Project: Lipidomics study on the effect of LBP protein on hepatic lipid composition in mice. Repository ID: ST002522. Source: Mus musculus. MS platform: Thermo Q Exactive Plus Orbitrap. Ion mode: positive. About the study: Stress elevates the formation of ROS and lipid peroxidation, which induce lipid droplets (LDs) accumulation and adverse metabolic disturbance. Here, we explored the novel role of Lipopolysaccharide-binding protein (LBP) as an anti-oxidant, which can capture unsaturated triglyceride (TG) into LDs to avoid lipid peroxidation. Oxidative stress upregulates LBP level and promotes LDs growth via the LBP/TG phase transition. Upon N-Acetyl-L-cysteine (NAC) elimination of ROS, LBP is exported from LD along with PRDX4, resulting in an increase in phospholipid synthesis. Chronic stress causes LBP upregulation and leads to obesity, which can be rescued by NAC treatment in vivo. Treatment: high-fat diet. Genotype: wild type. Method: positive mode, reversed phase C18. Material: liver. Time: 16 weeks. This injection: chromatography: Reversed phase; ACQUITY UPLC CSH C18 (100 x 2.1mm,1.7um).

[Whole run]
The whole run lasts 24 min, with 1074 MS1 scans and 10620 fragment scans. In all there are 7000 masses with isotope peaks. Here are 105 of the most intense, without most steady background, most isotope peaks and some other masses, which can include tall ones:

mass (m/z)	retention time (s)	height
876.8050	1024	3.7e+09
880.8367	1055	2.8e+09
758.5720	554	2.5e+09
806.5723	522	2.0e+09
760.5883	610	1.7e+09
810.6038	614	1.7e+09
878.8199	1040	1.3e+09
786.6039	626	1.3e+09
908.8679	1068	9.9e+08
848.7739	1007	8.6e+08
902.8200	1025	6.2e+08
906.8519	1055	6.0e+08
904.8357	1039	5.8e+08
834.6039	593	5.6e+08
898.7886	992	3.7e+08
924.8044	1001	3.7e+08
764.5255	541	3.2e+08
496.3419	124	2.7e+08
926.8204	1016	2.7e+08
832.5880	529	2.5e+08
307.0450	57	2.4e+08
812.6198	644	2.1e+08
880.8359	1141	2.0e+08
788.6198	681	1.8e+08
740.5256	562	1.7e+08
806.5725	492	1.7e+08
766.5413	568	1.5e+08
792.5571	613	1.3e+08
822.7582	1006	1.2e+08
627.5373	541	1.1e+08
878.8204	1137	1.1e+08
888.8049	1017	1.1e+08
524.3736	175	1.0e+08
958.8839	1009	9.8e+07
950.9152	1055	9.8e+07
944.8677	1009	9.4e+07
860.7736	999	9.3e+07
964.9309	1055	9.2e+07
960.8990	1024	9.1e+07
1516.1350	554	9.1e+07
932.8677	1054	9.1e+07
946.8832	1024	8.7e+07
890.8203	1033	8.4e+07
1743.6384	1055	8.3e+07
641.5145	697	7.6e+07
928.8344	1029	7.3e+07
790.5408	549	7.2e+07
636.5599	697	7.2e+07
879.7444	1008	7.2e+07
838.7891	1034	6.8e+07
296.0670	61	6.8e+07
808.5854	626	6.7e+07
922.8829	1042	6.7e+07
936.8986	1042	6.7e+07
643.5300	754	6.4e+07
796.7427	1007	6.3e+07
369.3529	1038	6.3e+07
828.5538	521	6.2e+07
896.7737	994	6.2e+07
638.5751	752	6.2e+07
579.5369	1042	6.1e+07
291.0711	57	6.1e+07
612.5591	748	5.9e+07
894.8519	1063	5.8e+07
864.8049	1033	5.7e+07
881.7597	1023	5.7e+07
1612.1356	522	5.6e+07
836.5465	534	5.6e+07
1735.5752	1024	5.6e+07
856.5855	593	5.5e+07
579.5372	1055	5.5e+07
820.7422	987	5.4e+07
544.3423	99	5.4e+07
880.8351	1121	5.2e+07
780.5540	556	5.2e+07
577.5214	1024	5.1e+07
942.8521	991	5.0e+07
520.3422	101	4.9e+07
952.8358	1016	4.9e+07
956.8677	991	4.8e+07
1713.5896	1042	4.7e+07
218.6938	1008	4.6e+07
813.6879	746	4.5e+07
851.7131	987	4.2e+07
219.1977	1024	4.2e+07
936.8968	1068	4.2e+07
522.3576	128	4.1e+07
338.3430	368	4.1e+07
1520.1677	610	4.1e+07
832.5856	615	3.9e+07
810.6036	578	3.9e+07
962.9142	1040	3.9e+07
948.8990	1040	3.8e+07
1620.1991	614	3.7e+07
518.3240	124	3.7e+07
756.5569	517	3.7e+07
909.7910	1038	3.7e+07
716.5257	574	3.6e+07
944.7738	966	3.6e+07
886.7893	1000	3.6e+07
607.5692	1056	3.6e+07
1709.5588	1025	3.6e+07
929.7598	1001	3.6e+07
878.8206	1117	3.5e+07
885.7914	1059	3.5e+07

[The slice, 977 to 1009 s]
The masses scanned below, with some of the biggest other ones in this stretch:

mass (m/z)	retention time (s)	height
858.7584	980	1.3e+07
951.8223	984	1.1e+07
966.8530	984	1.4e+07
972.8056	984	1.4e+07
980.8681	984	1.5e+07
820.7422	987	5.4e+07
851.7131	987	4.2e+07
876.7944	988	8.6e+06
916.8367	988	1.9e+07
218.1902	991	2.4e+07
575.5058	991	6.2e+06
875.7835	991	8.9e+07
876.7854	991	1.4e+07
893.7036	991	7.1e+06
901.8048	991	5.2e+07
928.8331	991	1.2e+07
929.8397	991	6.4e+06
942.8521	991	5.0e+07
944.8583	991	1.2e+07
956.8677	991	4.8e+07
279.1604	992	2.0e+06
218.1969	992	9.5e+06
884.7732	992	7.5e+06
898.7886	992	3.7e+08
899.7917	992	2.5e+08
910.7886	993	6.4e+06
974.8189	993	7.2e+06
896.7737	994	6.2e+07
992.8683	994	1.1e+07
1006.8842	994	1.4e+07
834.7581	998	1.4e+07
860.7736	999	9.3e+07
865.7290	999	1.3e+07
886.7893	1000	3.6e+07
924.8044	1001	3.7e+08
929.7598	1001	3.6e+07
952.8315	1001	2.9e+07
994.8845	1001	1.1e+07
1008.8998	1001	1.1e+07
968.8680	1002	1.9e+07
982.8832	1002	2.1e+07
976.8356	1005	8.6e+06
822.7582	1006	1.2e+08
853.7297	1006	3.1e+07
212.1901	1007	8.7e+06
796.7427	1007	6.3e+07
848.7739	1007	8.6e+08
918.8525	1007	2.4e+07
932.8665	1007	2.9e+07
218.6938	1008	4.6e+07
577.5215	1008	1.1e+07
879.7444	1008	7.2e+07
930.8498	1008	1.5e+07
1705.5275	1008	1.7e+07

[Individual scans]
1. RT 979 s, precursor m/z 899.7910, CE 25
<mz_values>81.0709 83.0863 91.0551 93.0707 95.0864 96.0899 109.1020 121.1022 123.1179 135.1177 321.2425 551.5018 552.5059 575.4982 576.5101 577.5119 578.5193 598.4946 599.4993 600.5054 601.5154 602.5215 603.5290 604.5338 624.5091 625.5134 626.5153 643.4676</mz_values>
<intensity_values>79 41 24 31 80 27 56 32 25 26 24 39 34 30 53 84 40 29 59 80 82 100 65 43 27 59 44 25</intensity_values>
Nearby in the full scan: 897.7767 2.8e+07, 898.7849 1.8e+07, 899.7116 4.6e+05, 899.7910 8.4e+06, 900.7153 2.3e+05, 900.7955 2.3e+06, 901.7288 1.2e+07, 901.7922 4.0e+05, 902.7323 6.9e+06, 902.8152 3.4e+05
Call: The ion is C57H104NO6+. Estimated probability 0.98. Class: Glycerolipids. What was isolated is the M+1 isotope of that ion.

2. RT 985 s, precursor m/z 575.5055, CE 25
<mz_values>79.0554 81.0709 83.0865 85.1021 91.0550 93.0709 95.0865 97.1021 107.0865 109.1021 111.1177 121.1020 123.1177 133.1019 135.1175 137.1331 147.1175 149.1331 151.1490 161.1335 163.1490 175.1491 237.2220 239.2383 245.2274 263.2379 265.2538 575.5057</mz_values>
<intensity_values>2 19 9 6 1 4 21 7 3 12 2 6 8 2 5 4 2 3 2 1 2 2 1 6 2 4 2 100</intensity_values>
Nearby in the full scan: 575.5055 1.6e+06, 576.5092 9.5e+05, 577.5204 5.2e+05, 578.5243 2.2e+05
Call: Level 4: C37H67O4+.
Peak formulas, by exact mass:
  575.5057 = precursor
  265.2538 = C18H33O+
  239.2383 = C16H31O+
  175.1491 = C13H19+
  163.1490 = C12H19+
  161.1335 = C12H17+
  151.1490 = C11H19+
  149.1331 = C11H17+
  147.1175 = C11H15+
  137.1331 = C10H17+
  135.1175 = C10H15+
  133.1019 = C10H13+
  123.1177 = C9H15+
  121.1020 = C9H13+
  111.1177 = C8H15+
  109.1021 = C8H13+
  107.0865 = C8H11+
  97.1021 = C7H13+
  95.0865 = C7H11+
  93.0709 = C7H9+
  91.0550 = C7H7+
  85.1021 = C6H13+
  83.0865 = C6H11+
  81.0709 = C6H9+
  79.0554 = C6H7+

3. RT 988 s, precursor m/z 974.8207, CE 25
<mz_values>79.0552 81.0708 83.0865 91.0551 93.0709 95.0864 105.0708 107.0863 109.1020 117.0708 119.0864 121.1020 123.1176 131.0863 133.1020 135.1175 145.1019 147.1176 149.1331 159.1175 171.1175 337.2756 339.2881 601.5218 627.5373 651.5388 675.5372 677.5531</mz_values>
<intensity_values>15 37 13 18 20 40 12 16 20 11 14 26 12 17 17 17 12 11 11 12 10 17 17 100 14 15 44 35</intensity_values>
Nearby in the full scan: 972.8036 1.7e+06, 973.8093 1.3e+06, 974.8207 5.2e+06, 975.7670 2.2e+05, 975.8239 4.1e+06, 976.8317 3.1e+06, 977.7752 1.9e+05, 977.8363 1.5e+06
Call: triacylglycerol; TG 60:9; C63H104O6; [M+NH4]+.
Peak formulas, by exact mass:
  651.5388 = C43H71O4+
  601.5218 = C39H69O4+
  337.2756 = C21H37O3+
  171.1175 = C13H15+
  159.1175 = C12H15+
  149.1331 = C11H17+
  147.1176 = C11H15+
  145.1019 = C11H13+
  135.1175 = C10H15+
  133.1020 = C10H13+
  131.0863 = C10H11+
  123.1176 = C9H15+
  121.1020 = C9H13+
  119.0864 = C9H11+
  117.0708 = C9H9+
  109.1020 = C8H13+
  107.0863 = C8H11+
  105.0708 = C8H9+
  95.0864 = C7H11+
  93.0709 = C7H9+
  91.0551 = C7H7+
  83.0865 = C6H11+
  81.0708 = C6H9+
  79.0552 = C6H7+

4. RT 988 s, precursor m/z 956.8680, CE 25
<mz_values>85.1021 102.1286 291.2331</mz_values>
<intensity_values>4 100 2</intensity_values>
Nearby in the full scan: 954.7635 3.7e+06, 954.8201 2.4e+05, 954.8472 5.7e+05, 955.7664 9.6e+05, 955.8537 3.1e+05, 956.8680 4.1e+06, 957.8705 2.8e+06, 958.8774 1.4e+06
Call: Best ion formula, uncertain: C61H114NO6+. Estimated probability 0.87.

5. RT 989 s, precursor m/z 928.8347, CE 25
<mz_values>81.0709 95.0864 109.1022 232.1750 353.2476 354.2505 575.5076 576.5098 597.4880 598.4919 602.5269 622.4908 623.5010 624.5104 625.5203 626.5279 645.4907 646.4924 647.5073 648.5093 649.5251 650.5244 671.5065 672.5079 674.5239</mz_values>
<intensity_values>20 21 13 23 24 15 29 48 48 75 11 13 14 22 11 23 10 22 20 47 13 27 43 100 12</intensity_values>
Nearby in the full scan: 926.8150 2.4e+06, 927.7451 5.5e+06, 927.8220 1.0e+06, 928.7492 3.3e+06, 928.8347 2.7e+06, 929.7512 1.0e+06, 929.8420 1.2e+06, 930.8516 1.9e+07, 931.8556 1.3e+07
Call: Best ion formula, uncertain: C59H110NO6+. The spectrum may be mixed.

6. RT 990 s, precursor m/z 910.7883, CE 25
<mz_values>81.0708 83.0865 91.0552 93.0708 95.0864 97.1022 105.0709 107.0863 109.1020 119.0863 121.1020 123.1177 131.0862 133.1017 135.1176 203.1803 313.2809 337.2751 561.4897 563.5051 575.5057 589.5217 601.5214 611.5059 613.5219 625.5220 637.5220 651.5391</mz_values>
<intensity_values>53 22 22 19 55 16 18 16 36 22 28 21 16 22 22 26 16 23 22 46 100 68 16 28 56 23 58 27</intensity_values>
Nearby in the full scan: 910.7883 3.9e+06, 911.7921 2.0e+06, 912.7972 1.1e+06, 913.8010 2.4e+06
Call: [M+NH4]+ of TG 55:6, C58H100O6 (rule-based lipid annotation). Only the total of carbons and double bonds is known.
Peak formulas, by exact mass:
  651.5391 = C43H71O4+
  637.5220 = C42H69O4+
  625.5220 = C41H69O4+
  613.5219 = C40H69O4+
  203.1803 = C15H23+
  135.1176 = C10H15+
  133.1017 = C10H13+
  131.0862 = C10H11+
  123.1177 = C9H15+
  121.1020 = C9H13+
  119.0863 = C9H11+
  109.1020 = C8H13+
  107.0863 = C8H11+
  105.0709 = C8H9+
  97.1022 = C7H13+
  95.0864 = C7H11+
  93.0708 = C7H9+
  91.0552 = C7H7+
  83.0865 = C6H11+
  81.0708 = C6H9+

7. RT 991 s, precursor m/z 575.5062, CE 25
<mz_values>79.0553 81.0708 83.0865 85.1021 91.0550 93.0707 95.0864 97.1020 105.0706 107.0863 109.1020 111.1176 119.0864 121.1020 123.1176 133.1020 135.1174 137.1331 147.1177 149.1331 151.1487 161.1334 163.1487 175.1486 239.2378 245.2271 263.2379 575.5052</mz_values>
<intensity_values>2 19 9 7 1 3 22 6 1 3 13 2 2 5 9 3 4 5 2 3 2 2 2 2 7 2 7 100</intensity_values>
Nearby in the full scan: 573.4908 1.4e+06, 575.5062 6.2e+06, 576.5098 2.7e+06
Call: Small ions: 161.1334 C12H17+, 147.1177 C11H15+, 137.1331 C10H17+, 135.1174 C10H15+, 133.1020 C10H13+, 123.1176 C9H15+, 121.1020 C9H13+, 119.0864 C9H11+, 111.1176 C8H15+, 109.1020 C8H13+, 107.0863 C8H11+, 105.0706 C8H9+, 97.1020 C7H13+, 95.0864 C7H11+, 93.0707 C7H9+, 91.0550 C7H7+, 85.1021 C6H13+, 83.0865 C6H11+, 81.0708 C6H9+, 79.0553 C6H7+. Formula: undetermined. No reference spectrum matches.

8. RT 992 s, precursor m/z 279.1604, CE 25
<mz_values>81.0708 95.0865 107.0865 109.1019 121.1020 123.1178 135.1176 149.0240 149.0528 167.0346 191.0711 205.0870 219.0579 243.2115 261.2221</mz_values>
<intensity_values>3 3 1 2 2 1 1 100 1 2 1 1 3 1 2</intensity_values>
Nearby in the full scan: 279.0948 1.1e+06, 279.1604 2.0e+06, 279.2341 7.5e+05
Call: Likely formula C16H22O4 ([M+H]+, ion C16H23O4+). Estimated probability 0.98. Class: Benzene and substituted derivatives.
Peak formulas, by exact mass:
  149.0240 = C8H5O3+

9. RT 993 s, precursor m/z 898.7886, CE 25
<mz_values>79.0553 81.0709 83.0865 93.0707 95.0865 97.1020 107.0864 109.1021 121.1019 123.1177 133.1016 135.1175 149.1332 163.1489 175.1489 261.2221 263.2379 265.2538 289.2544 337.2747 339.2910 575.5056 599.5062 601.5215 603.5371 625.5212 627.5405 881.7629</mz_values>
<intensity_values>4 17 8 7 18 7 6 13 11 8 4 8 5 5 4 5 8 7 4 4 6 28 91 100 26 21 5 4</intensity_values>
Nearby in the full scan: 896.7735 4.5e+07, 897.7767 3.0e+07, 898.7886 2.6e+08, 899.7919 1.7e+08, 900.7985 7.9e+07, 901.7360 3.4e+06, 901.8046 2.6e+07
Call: Level 3: TG 54:5 | C57H100O6 | [M+NH4]+.
Peak formulas, by exact mass:
  627.5405 = C41H71O4+
  599.5062 = C39H67O4+
  339.2910 = C21H39O3+
  163.1489 = C12H19+
  149.1332 = C11H17+
  135.1175 = C10H15+
  133.1016 = C10H13+
  123.1177 = C9H15+
  121.1019 = C9H13+
  109.1021 = C8H13+
  107.0864 = C8H11+
  97.1020 = C7H13+
  95.0865 = C7H11+
  93.0707 = C7H9+
  83.0865 = C6H11+
  81.0709 = C6H9+
  79.0553 = C6H7+

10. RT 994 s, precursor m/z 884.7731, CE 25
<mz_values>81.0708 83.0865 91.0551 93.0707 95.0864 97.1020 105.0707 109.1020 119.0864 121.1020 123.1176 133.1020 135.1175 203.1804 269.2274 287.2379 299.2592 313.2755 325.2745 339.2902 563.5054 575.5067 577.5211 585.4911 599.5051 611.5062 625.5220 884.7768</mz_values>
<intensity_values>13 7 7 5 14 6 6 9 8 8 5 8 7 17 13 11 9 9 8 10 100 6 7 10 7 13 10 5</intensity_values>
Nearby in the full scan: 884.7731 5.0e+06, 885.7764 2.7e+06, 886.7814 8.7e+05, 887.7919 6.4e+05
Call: [M+NH4]+ of TG 53:5, C56H98O6 (rule-based lipid annotation). Only the total of carbons and double bonds is known.
Peak formulas, by exact mass:
  884.7768 = precursor
  625.5220 = C41H69O4+
  611.5062 = C40H67O4+
  585.4911 = C38H65O4+
  575.5067 = C37H67O4+
  313.2755 = C19H37O3+
  203.1804 = C15H23+
  135.1175 = C10H15+
  133.1020 = C10H13+
  123.1176 = C9H15+
  121.1020 = C9H13+
  119.0864 = C9H11+
  109.1020 = C8H13+
  105.0707 = C8H9+
  97.1020 = C7H13+
  95.0864 = C7H11+
  93.0707 = C7H9+
  91.0551 = C7H7+
  83.0865 = C6H11+
  81.0708 = C6H9+

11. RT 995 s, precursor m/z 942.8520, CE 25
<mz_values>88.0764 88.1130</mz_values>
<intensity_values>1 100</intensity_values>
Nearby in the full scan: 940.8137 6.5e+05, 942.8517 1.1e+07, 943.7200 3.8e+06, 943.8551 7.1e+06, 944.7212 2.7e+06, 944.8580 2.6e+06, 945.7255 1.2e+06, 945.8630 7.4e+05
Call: Best ion formula, uncertain: C60H112NO6+. A better scan would help confirm this. Estimated probability 0.82.

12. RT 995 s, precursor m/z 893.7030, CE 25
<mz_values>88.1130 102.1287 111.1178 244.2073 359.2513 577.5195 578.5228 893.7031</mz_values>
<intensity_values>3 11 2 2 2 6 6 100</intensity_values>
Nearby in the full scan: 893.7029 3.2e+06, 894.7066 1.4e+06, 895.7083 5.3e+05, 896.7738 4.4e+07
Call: Best ion formula, uncertain: C55H98KO6+. Another ion of the same compound would help confirm this.

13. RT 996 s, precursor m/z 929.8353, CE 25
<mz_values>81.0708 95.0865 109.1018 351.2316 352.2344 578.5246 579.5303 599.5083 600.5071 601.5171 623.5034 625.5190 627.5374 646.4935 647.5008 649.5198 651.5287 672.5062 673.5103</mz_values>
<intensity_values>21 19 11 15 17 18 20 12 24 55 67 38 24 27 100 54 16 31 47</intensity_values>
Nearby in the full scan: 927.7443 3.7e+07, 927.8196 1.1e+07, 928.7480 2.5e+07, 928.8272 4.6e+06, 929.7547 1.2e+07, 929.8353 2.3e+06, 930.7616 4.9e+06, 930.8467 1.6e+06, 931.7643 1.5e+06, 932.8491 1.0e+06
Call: Small ions: 109.1018 C8H13+, 95.0865 C7H11+, 81.0708 C6H9+. Formula: undetermined. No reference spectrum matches. The spectrum may be mixed.

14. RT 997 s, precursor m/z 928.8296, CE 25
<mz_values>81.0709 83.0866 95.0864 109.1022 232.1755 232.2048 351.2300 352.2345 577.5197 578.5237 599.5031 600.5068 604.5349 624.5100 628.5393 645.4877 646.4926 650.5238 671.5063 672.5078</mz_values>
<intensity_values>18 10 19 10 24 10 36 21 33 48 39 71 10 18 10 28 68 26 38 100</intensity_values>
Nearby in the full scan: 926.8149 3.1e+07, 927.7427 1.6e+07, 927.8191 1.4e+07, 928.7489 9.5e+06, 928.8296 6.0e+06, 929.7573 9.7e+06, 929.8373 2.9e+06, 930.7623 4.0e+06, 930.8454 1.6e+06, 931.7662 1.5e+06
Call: Best ion formula, uncertain: C59H108NO6+. What was isolated is the M+2 isotope of that ion. The spectrum may be mixed.

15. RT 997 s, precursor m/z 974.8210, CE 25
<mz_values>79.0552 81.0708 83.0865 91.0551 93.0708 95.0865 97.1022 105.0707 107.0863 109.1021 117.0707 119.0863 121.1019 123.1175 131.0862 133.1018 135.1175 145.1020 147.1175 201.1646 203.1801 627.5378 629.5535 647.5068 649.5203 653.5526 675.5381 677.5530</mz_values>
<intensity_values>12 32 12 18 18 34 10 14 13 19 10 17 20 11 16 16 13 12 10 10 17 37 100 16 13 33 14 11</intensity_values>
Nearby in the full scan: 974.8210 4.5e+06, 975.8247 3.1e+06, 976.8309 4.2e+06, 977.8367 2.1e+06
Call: Best ion formula, uncertain: C63H108NO6+.
Peak formulas, by exact mass:
  675.5381 = C45H71O4+
  647.5068 = C43H67O4+
  629.5535 = C41H73O4+
  627.5378 = C41H71O4+
  201.1646 = C15H21+
  147.1175 = C11H15+
  145.1020 = C11H13+
  135.1175 = C10H15+
  133.1018 = C10H13+
  131.0862 = C10H11+
  123.1175 = C9H15+
  121.1019 = C9H13+
  119.0863 = C9H11+
  117.0707 = C9H9+
  109.1021 = C8H13+
  107.0863 = C8H11+
  105.0707 = C8H9+
  97.1022 = C7H13+
  95.0865 = C7H11+
  93.0708 = C7H9+
  91.0551 = C7H7+
  83.0865 = C6H11+
  81.0708 = C6H9+
  79.0552 = C6H7+

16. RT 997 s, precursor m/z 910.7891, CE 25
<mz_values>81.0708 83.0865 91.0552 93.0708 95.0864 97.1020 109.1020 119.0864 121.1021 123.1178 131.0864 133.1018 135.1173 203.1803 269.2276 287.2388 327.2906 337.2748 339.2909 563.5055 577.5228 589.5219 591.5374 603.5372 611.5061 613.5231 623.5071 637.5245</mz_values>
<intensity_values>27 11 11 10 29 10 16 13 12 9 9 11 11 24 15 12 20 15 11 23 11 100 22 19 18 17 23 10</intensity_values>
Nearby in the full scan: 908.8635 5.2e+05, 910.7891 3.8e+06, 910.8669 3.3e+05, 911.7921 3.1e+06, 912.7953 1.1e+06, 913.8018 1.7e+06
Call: Best ion formula, uncertain: C58H104NO6+.
Peak formulas, by exact mass:
  637.5245 = C42H69O4+
  623.5071 = C41H67O4+
  613.5231 = C40H69O4+
  589.5219 = C38H69O4+
  577.5228 = C37H69O4+
  287.2388 = C20H31O+
  269.2276 = C20H29+
  203.1803 = C15H23+
  135.1173 = C10H15+
  133.1018 = C10H13+
  131.0864 = C10H11+
  123.1178 = C9H15+
  121.1021 = C9H13+
  119.0864 = C9H11+
  109.1020 = C8H13+
  97.1020 = C7H13+
  95.0864 = C7H11+
  93.0708 = C7H9+
  91.0552 = C7H7+
  83.0865 = C6H11+
  81.0708 = C6H9+

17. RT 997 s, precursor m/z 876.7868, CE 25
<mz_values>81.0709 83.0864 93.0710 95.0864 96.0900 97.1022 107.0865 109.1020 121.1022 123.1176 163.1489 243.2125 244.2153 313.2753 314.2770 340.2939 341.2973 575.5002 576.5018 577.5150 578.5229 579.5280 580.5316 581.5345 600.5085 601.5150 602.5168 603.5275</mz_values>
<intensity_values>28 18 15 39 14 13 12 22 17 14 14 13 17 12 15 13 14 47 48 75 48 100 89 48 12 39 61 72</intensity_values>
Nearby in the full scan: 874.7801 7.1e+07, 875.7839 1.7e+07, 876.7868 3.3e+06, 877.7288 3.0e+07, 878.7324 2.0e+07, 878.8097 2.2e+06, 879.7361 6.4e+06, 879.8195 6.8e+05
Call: Small ions: 163.1489 C12H19+, 123.1176 C9H15+, 121.1022 C9H13+, 109.1020 C8H13+, 107.0865 C8H11+, 97.1022 C7H13+, 95.0864 C7H11+, 93.0710 C7H9+, 83.0864 C6H11+, 81.0709 C6H9+. Formula: undetermined. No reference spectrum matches.

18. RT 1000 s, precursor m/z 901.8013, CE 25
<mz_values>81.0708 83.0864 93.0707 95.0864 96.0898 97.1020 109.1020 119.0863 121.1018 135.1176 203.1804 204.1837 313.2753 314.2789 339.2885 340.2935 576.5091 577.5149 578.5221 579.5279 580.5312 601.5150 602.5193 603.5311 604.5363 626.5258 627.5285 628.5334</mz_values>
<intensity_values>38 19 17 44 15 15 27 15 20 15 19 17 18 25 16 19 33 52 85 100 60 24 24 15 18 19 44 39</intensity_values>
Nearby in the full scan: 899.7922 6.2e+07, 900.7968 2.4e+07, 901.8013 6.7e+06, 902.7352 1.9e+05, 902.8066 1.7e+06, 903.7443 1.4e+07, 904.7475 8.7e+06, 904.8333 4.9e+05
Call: The ion is C56H105N2O6+. Another ion of the same compound would help confirm this. Estimated probability 0.97.
Peak formulas, by exact mass:
  628.5334 = C40H70NO4+
  627.5285 = C40H69NO4+•
  604.5363 = C38H70NO4+
  602.5193 = C38H68NO4+
  313.2753 = C19H37O3+
  203.1804 = C15H23+
  135.1176 = C10H15+
  121.1018 = C9H13+
  119.0863 = C9H11+
  109.1020 = C8H13+
  97.1020 = C7H13+
  95.0864 = C7H11+
  93.0707 = C7H9+
  83.0864 = C6H11+
  81.0708 = C6H9+

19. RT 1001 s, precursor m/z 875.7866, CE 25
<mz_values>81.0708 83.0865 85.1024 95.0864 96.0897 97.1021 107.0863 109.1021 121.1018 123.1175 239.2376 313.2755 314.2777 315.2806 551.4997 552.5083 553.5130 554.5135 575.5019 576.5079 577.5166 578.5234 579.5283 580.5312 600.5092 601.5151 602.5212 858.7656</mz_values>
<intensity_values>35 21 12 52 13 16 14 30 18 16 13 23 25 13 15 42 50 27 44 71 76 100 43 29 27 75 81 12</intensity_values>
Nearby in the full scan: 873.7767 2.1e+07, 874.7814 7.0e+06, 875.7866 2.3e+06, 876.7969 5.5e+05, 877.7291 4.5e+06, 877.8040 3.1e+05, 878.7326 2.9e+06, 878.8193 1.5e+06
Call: Best ion formula, uncertain: C54H103N2O6+.

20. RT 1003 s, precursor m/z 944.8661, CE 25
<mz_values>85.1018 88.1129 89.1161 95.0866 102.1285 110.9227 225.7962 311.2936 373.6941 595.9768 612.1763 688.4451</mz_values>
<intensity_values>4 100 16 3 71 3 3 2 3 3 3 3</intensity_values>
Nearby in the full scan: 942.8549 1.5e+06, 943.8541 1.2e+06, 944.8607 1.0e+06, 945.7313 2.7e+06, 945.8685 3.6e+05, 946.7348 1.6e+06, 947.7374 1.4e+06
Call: The ion is C60H114NO6+. A better scan would help confirm this. Estimated probability 0.91.

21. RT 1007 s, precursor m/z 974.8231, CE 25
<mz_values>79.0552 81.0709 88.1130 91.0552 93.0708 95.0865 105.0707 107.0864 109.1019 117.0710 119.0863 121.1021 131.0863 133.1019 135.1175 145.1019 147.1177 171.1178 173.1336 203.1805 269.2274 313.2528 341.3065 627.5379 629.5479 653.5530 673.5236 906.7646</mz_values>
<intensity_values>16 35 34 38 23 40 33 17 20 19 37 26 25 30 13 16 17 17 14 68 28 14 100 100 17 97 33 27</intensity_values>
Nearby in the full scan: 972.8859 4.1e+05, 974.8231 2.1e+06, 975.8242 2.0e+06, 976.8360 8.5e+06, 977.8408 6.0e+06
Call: The ion is C63H108NO6+. Estimated probability 0.97. Class: Glycerolipids.
Peak formulas, by exact mass:
  906.7646 = C58H100NO6+ (loss of C5H8)
  673.5236 = C45H69O4+
  627.5379 = C41H71O4+
  203.1805 = C15H23+
  173.1336 = C13H17+
  171.1178 = C13H15+
  147.1177 = C11H15+
  145.1019 = C11H13+
  135.1175 = C10H15+
  133.1019 = C10H13+
  131.0863 = C10H11+
  121.1021 = C9H13+
  119.0863 = C9H11+
  117.0710 = C9H9+
  109.1019 = C8H13+
  107.0864 = C8H11+
  105.0707 = C8H9+
  95.0865 = C7H11+
  93.0708 = C7H9+
  91.0552 = C7H7+
  81.0709 = C6H9+
  79.0552 = C6H7+

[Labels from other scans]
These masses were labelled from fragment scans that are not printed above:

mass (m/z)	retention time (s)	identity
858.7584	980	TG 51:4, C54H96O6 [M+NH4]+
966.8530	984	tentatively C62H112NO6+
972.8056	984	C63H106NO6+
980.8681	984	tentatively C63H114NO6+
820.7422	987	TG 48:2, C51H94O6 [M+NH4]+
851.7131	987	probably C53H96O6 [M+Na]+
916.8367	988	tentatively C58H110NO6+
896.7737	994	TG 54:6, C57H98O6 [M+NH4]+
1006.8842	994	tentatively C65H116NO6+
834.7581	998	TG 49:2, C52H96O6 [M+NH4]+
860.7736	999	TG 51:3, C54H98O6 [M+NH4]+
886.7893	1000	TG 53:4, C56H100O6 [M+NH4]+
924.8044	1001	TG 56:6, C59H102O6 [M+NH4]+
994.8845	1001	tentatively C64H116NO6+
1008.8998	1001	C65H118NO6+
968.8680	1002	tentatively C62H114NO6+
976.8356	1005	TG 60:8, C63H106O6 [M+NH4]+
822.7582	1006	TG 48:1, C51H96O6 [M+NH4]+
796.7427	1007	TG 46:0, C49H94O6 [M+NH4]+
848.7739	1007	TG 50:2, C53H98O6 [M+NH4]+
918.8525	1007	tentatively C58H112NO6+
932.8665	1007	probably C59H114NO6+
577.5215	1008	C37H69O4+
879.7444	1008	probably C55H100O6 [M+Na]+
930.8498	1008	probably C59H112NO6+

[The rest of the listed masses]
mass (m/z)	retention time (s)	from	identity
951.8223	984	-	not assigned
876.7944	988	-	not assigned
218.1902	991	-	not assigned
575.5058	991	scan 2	C37H67O4+
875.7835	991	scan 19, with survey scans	probably an isotope peak of 872.7736, and not the ion that its scan alone suggests
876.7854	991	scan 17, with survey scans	probably an isotope peak of 872.7736
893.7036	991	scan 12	tentatively C55H98KO6+
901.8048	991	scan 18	probably C56H105N2O6+
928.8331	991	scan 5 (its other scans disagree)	tentatively C59H110NO6+ (the spectrum may be mixed)
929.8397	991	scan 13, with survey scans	probably an isotope peak of 928.8331
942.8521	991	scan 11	tentatively C60H112NO6+
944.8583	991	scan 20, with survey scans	probably an isotope peak of 942.8521, and not the ion that its scan alone suggests
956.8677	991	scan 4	tentatively C61H114NO6+
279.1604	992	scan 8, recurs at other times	probably C16H22O4 [M+H]+ (perhaps background, or a peak's tail)
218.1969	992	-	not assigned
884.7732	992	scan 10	TG 53:5, C56H98O6 [M+NH4]+
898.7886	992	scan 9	TG 54:5, C57H100O6 [M+NH4]+
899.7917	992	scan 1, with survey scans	probably an isotope peak of 898.7886
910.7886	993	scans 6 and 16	TG 55:6, C58H100O6 [M+NH4]+
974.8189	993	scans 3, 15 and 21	TG 60:9, C63H104O6 [M+NH4]+
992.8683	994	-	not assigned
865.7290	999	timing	probably [M+Na]+ of the molecule that gives 860.7736 (TG 51:3)
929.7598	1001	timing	probably [M+Na]+ of the molecule that gives 924.8044 (TG 56:6)
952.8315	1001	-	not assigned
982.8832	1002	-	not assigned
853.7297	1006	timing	probably [M+Na]+ of the molecule that gives 848.7739 (TG 50:2)
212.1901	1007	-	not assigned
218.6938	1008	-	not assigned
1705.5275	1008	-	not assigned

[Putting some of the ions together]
- At 999 s, 2 masses probably come from one molecule, TG 51:3 (C54H98O6): 860.7736 [M+NH4]+ and 865.7290 [M+Na]+.
- At 1001 s, 2 masses probably come from one molecule, TG 56:6 (C59H102O6): 924.8044 [M+NH4]+ and 929.7598 [M+Na]+.
- At 1007 s, 2 masses probably come from one molecule, TG 50:2 (C53H98O6): 848.7739 [M+NH4]+ and 853.7297 [M+Na]+.